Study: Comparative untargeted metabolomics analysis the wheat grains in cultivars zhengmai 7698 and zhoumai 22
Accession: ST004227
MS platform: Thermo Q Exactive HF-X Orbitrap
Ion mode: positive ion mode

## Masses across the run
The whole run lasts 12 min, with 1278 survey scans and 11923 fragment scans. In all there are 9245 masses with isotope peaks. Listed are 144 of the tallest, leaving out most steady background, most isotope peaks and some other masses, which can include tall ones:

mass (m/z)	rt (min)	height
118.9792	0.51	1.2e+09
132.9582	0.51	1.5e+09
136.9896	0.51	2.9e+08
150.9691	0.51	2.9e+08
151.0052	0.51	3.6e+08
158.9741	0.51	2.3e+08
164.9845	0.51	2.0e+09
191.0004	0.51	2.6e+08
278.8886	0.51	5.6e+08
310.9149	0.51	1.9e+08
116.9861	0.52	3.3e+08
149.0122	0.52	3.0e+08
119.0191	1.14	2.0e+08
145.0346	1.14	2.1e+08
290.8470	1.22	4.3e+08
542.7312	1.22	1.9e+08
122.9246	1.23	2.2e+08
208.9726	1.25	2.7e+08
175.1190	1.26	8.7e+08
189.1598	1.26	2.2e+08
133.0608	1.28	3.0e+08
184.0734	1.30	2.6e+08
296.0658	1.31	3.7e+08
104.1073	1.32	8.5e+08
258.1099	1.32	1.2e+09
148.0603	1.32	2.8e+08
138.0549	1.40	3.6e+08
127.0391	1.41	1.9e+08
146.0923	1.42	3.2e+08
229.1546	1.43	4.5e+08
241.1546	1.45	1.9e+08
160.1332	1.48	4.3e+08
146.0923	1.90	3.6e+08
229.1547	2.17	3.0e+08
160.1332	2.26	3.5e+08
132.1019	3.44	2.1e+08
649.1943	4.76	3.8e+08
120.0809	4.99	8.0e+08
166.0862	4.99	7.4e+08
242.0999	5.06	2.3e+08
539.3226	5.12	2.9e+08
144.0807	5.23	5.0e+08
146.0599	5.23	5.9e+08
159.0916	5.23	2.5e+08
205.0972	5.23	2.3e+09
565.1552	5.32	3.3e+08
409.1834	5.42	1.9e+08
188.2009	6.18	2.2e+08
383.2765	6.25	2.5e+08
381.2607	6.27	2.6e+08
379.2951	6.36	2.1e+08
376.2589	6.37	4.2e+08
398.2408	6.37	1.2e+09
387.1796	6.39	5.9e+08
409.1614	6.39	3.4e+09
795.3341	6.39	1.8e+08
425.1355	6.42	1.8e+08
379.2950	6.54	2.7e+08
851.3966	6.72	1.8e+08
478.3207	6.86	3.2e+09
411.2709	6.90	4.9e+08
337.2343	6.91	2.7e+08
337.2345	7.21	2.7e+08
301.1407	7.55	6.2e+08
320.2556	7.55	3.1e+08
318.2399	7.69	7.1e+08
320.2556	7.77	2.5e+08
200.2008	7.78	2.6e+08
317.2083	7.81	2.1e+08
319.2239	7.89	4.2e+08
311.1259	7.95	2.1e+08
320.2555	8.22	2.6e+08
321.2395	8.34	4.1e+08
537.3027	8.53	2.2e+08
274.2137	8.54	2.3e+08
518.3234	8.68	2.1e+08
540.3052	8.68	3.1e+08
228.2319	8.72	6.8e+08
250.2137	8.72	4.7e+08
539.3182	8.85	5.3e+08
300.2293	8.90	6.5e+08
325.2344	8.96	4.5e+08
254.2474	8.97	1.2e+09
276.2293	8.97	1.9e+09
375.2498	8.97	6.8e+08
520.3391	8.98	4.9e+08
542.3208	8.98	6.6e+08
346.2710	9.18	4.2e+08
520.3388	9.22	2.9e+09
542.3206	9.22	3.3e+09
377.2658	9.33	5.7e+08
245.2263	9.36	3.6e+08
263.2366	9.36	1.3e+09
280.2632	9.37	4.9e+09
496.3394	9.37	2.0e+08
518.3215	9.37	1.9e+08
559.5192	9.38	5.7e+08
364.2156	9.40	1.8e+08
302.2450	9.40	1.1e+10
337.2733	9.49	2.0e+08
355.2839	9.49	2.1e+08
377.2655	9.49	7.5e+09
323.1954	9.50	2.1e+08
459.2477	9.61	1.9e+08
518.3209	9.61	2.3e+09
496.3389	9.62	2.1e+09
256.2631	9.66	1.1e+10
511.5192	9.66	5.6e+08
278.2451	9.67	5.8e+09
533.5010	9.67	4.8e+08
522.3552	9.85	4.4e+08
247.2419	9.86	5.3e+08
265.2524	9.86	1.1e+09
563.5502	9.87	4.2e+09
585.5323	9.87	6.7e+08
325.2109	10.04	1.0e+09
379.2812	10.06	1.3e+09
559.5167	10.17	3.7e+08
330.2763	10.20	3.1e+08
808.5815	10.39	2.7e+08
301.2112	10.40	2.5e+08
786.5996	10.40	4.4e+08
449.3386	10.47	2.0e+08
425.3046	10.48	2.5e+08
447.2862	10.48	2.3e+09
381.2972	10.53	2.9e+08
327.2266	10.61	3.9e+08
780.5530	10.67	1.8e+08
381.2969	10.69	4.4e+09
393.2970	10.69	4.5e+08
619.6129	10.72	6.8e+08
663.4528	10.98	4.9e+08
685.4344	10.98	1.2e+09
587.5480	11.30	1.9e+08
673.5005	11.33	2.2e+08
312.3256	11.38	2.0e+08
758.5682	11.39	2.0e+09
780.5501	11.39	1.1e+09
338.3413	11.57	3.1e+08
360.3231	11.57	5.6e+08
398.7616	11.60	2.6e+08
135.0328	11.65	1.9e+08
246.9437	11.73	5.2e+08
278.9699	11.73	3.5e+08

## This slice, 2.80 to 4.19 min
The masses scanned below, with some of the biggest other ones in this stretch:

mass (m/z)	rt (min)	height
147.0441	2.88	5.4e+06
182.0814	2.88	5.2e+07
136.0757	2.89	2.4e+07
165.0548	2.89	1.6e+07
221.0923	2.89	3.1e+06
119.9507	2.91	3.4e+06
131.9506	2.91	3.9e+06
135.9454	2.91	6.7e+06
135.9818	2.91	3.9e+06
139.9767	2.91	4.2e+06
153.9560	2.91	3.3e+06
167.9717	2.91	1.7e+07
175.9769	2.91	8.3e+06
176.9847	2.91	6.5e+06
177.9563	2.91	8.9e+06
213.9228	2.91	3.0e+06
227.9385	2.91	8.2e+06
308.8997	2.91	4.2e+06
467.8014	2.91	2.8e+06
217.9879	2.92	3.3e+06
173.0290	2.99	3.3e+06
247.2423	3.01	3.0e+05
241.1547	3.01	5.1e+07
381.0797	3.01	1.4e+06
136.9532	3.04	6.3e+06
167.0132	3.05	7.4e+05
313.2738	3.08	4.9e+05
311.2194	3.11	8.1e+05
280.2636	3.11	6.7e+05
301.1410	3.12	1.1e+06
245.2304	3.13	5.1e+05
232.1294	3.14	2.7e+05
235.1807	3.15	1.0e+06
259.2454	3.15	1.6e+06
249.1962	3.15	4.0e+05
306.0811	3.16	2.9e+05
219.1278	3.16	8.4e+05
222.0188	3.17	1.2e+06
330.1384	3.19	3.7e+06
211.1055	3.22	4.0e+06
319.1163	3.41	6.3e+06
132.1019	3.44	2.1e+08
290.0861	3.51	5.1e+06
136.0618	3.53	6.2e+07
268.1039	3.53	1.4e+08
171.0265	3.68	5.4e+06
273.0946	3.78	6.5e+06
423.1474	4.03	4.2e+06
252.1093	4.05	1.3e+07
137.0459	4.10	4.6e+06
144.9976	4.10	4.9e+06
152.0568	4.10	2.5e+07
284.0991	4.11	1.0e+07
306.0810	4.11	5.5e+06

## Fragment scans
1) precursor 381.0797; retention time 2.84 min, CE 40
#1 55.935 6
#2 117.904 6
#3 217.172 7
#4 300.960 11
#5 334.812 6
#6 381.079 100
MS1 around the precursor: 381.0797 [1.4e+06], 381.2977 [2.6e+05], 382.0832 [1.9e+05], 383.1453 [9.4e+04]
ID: Likely inorganic or metal-containing ion.

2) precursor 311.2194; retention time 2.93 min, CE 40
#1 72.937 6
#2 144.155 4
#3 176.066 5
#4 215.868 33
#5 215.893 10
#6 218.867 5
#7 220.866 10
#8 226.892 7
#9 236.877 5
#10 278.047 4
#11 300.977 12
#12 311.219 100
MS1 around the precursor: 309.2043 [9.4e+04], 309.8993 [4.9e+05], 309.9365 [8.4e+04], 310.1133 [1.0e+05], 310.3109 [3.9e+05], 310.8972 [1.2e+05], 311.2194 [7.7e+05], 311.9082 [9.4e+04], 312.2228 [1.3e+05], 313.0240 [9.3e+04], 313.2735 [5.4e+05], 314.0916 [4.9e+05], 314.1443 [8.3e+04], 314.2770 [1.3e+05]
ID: Best ion formula, uncertain: C16H32NaO4+. This ion alone may not settle the call.

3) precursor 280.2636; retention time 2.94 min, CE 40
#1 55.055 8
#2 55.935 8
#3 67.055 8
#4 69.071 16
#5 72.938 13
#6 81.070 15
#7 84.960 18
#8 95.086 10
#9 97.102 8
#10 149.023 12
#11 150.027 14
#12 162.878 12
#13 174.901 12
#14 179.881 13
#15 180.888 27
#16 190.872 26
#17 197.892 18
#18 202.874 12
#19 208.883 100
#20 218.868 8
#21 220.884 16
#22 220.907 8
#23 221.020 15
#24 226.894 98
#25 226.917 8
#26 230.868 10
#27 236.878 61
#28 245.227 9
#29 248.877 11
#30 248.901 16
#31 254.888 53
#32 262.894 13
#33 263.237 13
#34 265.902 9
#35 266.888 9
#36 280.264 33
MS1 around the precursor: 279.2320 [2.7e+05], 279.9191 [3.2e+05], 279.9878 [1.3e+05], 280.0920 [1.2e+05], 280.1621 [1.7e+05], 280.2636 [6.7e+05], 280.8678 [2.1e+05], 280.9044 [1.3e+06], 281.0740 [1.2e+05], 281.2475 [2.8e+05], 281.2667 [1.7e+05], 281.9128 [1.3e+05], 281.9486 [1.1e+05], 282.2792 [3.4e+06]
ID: Best ion formula, uncertain: C18H34NO+. This spectrum alone may not be enough to confirm it. Much of the strong signal is not assigned to this ion. The spectrum may be mixed.

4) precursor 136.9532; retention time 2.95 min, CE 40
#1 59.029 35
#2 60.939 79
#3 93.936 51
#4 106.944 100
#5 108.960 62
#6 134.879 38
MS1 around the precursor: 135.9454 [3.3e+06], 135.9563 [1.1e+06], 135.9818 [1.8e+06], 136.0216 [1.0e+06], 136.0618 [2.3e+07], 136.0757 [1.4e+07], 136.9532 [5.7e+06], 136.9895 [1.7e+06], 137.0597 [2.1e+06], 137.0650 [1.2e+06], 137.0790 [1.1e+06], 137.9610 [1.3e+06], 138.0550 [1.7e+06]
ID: Likely inorganic or metal-containing ion. The spectrum may be mixed.

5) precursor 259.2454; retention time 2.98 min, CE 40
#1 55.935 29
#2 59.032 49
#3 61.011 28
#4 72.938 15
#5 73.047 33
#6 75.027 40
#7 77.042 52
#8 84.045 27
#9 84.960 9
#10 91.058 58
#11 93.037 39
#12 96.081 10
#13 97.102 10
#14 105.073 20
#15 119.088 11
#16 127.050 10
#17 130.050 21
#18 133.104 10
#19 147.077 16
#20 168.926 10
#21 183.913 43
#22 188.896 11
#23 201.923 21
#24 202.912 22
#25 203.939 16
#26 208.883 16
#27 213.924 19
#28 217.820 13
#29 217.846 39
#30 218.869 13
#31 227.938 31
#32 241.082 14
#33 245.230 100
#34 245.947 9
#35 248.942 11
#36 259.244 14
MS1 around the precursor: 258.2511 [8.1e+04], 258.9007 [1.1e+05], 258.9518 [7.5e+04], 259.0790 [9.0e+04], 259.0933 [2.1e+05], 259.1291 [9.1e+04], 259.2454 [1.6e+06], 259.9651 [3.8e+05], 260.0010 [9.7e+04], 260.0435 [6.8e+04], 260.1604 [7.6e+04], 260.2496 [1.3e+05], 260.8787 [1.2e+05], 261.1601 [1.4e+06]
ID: Formula: undetermined. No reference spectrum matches.

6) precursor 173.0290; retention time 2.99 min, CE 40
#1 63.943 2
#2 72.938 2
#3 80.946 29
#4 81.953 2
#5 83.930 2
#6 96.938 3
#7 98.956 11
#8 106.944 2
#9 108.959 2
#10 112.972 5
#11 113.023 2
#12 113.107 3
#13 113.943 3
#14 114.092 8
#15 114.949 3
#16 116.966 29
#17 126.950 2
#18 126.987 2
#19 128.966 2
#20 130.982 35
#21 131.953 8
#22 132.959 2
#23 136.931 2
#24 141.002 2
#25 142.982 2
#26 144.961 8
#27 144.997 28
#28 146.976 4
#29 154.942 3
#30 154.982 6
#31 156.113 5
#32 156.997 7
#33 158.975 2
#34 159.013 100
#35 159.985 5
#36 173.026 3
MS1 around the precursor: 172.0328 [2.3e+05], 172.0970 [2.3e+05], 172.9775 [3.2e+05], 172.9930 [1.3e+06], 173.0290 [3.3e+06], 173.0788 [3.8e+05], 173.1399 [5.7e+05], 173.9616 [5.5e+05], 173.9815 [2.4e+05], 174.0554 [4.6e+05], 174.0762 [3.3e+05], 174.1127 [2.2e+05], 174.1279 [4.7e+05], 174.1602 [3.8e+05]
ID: Likely magnesium adduct ion: MgC4H6N4ONa+. The spectrum may be mixed.

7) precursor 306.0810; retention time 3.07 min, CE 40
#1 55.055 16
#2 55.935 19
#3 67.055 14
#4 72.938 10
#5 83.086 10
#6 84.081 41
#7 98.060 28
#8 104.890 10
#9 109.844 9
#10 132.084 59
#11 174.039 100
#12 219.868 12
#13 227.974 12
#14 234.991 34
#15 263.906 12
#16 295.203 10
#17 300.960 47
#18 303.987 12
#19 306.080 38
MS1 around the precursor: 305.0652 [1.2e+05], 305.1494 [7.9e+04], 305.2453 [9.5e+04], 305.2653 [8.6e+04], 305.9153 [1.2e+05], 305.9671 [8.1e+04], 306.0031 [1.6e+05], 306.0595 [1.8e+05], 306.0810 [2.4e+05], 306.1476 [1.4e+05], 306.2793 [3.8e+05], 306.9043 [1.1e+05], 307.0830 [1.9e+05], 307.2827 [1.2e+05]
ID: Losses from the precursor: C5H8O4 to 174.039. Low-mass fragments fit 98.060 C5H8NO+, 84.081 C5H10N+, 83.086 C6H11+, 67.055 C5H7+, 55.055 C4H7+. Formula: undetermined. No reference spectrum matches. The spectrum may be mixed.

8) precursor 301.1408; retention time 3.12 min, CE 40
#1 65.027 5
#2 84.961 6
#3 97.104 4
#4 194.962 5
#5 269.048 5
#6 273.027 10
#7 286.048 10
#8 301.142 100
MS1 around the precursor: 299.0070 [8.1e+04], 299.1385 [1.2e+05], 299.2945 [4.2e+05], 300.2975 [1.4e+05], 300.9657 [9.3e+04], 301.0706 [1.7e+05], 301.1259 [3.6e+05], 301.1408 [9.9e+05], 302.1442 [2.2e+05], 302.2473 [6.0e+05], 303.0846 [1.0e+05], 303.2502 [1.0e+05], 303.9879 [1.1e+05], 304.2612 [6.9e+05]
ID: The ion is C16H22NaO4+. This ion alone may not settle the call.

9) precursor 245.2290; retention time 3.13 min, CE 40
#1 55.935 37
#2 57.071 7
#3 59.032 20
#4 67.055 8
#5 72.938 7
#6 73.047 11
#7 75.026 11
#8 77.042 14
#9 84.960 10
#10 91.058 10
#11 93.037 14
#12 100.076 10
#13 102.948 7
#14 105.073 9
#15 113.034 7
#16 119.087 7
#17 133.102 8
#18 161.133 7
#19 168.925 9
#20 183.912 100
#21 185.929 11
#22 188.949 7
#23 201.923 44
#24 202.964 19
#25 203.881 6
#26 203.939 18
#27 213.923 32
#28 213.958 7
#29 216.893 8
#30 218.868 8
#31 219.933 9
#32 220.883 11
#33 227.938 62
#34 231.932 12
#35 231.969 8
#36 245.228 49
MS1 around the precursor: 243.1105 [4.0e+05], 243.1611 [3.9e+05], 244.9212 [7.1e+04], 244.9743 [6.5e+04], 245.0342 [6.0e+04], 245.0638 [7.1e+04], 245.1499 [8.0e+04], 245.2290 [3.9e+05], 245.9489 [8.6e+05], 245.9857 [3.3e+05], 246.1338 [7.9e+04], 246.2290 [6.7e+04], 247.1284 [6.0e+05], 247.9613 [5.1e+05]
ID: Low-mass fragments fit 161.133 C12H17+, 57.071 C4H9+. Formula: undetermined. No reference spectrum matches. The spectrum may be mixed.

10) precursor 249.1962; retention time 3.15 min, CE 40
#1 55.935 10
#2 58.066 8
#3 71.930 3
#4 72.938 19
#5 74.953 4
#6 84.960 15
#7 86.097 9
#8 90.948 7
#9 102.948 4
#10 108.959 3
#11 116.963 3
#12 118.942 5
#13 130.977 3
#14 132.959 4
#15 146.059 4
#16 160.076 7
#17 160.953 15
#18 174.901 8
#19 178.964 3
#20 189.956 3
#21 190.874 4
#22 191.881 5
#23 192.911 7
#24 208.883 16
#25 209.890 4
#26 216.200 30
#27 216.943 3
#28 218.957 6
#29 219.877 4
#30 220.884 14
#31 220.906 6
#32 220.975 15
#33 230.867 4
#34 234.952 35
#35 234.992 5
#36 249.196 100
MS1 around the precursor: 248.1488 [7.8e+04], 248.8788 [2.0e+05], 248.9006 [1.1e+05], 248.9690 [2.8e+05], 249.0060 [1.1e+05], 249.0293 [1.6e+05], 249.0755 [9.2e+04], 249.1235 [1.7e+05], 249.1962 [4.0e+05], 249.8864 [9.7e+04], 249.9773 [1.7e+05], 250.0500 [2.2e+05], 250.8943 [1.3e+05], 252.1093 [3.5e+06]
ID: Likely inorganic or metal-containing ion. A better scan would help confirm this. The spectrum may be mixed.

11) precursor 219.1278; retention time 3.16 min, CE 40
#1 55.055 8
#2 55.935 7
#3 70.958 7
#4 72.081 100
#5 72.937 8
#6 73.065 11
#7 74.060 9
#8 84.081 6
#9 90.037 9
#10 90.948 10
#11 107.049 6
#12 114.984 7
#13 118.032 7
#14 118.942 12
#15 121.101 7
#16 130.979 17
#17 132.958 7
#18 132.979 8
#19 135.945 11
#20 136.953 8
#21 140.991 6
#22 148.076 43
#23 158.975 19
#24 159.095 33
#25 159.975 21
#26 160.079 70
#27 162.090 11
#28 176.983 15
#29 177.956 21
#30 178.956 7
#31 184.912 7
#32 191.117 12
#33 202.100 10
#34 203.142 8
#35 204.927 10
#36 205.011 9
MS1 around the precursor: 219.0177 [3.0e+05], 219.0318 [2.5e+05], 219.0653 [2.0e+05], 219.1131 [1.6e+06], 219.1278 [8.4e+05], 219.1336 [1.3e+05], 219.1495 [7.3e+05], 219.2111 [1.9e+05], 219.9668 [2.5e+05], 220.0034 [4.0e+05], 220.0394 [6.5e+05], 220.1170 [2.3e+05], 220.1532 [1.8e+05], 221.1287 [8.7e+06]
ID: Best ion formula, uncertain: C8H19N4OS+. This spectrum alone may not be enough to confirm it. The spectrum may be mixed.
Peak assignments:
- 55.055: C4H7+ (C4H12N4OS lost)
- 72.081: C4H10N+ (C4H9N3OS lost)
- 73.065: C4H9O+ (C4H10N4S lost)
- 74.060: C3H8NO+ (C5H11N3S lost)
- 84.081: C5H10N+ (C3H9N3OS lost)
- 90.037: C3H8NS+ (C5H11N3O lost)
- 118.032: C4H8NOS+ (C4H11N3 lost)
- 159.095: C7H15N2S+ (CH4N2O lost)
- 160.079: C7H14NOS+ (CH5N3 lost)

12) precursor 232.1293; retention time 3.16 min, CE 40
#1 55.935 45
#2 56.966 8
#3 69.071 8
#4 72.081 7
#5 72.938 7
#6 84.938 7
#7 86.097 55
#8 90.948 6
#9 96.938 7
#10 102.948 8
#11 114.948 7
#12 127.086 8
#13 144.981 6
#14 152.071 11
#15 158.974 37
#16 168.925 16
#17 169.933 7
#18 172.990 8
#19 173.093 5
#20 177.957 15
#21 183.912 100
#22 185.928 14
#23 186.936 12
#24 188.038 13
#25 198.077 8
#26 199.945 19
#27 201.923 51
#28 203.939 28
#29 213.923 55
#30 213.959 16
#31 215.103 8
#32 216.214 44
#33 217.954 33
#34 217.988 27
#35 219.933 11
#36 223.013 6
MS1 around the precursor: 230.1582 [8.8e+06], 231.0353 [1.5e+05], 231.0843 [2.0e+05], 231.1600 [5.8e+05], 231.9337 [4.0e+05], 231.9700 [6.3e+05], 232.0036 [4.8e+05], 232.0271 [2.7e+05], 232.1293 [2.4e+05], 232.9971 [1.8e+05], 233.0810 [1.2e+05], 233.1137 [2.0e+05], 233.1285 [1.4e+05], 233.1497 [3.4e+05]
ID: Best ion formula, uncertain: C9H18N3O4+. This spectrum alone may not be enough to confirm it. Much of the strong signal is not assigned to this ion. The spectrum may be mixed.

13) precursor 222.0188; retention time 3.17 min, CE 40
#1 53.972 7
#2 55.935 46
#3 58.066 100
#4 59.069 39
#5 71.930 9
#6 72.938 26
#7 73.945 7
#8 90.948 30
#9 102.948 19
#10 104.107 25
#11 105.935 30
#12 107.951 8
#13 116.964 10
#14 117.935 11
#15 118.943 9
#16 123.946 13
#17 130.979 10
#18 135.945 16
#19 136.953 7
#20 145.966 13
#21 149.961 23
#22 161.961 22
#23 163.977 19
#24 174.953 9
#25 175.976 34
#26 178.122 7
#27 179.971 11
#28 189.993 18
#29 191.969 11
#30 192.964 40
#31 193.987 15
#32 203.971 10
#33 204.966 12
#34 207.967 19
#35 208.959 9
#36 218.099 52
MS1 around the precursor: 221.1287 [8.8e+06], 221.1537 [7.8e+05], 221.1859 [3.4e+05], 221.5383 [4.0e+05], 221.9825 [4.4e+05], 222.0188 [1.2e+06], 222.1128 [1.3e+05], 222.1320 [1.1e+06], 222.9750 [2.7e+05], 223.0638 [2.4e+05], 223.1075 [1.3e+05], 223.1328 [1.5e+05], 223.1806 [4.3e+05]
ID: Likely inorganic or metal-containing ion. The spectrum may be mixed.

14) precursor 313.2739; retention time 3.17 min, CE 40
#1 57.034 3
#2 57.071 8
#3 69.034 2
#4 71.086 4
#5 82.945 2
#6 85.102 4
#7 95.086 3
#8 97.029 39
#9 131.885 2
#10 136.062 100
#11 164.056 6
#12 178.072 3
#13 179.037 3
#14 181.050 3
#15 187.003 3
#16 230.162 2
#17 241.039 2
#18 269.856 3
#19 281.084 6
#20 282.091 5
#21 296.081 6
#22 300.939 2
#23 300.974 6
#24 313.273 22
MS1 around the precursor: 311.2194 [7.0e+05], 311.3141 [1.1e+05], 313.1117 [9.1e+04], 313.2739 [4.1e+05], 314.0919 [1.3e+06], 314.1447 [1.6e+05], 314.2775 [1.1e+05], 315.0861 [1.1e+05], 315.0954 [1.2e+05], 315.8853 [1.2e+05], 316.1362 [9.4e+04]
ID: Best ion formula, uncertain: C19H37O3+. A better scan would help confirm this. Much of the strong signal is not assigned to this ion.

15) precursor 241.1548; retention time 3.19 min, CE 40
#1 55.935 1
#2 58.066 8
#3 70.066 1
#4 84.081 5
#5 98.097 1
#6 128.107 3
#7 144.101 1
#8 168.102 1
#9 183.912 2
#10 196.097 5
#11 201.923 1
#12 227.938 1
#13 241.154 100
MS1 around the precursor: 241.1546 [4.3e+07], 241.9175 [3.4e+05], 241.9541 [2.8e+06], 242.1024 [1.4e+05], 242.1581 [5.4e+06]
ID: The ion is C12H21N2O3+. Class: Carboxylic acids and derivatives.
Peak assignments:
- 58.066: C3H8N+ (C9H13NO3 lost)
- 70.066: C4H8N+ (C8H13NO3 lost)
- 84.081: C5H10N+ (C7H11NO3 lost)
- 98.097: C6H12N+ (C6H9NO3 lost)
- 128.107: C7H14NO+ (C5H7NO2 lost)
- 144.101: C7H14NO2+ (C5H7NO lost)
- 168.102: C9H14NO2+ (C3H7NO lost)
- 196.097: C10H14NO3+ (C2H7N lost)
- 241.154: C12H21N2O3+ (precursor)

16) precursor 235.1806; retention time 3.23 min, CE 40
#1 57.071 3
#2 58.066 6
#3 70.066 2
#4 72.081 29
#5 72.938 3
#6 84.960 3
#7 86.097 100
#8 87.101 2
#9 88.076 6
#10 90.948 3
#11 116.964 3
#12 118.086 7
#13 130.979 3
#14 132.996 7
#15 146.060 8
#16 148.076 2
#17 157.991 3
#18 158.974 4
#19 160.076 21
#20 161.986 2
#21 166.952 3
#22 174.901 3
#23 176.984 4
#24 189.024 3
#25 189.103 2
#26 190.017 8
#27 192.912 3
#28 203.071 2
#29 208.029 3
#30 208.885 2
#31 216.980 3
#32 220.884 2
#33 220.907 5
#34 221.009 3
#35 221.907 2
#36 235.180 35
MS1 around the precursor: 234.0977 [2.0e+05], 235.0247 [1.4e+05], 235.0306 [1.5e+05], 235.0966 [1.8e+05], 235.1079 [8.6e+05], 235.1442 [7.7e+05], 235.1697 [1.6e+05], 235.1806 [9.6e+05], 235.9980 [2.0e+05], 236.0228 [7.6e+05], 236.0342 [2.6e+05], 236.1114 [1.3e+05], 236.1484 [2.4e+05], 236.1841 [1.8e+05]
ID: C14H23N2O+; most likely C14H22N2O as [M+H]+. No structure assigned. Class: Carboxylic acids and derivatives.
Peak assignments:
- 58.066: C3H8N+ (C11H15NO lost)
- 72.081: C4H10N+ (C10H13NO lost)
- 86.097: C5H12N+ (C9H11NO lost)
- 88.076: C4H10NO+ (C10H13N lost)
- 235.180: C14H23N2O+ (precursor)

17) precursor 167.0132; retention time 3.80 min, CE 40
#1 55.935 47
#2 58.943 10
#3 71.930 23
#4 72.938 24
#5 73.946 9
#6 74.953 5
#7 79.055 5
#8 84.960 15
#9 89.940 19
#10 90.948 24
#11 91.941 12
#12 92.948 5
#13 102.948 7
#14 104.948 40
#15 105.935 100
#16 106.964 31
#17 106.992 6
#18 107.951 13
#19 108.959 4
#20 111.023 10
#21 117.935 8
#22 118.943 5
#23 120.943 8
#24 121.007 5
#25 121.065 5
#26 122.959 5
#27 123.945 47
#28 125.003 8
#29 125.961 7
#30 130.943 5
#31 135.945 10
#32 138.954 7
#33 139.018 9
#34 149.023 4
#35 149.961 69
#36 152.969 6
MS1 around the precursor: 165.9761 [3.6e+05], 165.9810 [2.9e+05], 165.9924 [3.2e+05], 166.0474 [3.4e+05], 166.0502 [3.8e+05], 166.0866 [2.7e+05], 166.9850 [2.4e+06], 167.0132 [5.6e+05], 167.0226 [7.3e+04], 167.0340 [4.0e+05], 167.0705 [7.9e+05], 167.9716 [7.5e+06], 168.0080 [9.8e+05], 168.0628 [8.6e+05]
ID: Likely inorganic or metal-containing ion. The spectrum may be mixed.

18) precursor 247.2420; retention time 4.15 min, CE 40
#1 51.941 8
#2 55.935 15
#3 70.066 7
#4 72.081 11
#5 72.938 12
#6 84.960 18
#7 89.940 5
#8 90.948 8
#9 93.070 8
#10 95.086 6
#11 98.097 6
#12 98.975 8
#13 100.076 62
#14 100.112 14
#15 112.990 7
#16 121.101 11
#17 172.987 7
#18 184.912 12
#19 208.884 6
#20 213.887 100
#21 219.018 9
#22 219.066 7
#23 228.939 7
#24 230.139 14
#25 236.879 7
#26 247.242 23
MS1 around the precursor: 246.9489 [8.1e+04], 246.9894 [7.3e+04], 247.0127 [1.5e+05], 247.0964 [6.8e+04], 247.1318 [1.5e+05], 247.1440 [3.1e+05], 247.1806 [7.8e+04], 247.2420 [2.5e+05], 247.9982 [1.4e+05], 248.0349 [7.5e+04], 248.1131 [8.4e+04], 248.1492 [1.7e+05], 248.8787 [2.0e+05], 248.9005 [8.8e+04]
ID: Best ion formula, uncertain: C18H31+. Possibly formed in the source. Much of the strong signal is not assigned to this ion. The spectrum may be mixed.

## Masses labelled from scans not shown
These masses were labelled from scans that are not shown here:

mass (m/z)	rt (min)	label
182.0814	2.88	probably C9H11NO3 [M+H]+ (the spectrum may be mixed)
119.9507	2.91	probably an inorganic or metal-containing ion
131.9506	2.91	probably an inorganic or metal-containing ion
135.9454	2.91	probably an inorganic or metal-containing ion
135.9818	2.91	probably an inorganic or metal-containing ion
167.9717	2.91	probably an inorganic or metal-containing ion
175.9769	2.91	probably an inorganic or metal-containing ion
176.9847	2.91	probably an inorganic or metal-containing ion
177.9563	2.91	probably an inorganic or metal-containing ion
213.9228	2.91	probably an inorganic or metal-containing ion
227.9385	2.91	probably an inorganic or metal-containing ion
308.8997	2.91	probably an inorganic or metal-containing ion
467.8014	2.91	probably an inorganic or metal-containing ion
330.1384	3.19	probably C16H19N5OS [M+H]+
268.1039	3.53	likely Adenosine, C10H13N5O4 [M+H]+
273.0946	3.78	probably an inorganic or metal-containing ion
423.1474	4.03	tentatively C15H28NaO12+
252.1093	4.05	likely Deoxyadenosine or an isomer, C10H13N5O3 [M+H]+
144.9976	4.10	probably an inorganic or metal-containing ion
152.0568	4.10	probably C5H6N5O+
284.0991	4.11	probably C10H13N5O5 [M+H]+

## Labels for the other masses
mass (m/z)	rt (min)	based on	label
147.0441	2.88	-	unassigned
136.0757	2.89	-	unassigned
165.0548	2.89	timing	probably [M+H-NH3]+ of the molecule that gives 182.0814 (C9H11NO3)
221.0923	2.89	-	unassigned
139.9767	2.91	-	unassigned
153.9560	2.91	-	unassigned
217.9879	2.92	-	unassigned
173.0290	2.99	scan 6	probably a magnesium adduct ion
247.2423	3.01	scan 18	tentatively C18H31+ (the spectrum may be mixed)
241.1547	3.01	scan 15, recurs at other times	C12H21N2O3+ (perhaps background, or a peak's tail)
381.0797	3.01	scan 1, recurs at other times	probably an inorganic or metal-containing ion (perhaps background, or a peak's tail)
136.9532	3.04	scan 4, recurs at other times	probably an inorganic or metal-containing ion (perhaps background, or a peak's tail)
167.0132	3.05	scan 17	probably an inorganic or metal-containing ion
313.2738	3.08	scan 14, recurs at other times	tentatively C19H37O3+ (the spectrum may be mixed) (perhaps background, or a peak's tail)
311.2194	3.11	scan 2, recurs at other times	tentatively C16H32NaO4+ (perhaps background, or a peak's tail)
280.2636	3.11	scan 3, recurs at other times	tentatively C18H34NO+ (the spectrum may be mixed) (perhaps background, or a peak's tail)
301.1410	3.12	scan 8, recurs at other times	probably C16H22NaO4+ (perhaps background, or a peak's tail)
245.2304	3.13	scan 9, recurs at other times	unassigned (perhaps background, or a peak's tail)
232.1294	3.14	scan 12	tentatively C9H18N3O4+ (the spectrum may be mixed)
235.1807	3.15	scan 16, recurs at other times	probably C14H22N2O [M+H]+ (perhaps background, or a peak's tail)
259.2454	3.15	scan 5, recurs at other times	unassigned (perhaps background, or a peak's tail)
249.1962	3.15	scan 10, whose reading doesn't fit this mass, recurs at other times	unassigned (perhaps background, or a peak's tail)
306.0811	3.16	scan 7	unassigned
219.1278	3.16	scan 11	tentatively C8H19N4OS+ (the spectrum may be mixed)
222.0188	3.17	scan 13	probably an inorganic or metal-containing ion
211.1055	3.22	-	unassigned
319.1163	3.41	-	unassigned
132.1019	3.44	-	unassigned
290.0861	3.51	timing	probably [M+Na]+ of the molecule that gives 268.1039 (likely Adenosine)
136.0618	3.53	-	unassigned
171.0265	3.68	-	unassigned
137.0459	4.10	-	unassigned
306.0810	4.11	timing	probably [M+Na]+ of the molecule that gives 284.0991 (C10H13N5O5)

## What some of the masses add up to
- At 2.88 min, 2 masses probably come from one molecule, C9H11NO3: 182.0814 [M+H]+ and 165.0548 [M+H-NH3]+.
- At 3.53 min, 2 masses probably come from one molecule, likely Adenosine (C10H13N5O4): 268.1039 [M+H]+ and 290.0861 [M+Na]+.
- At 4.11 min, 2 masses probably come from one molecule, C10H13N5O5: 284.0991 [M+H]+ and 306.0810 [M+Na]+.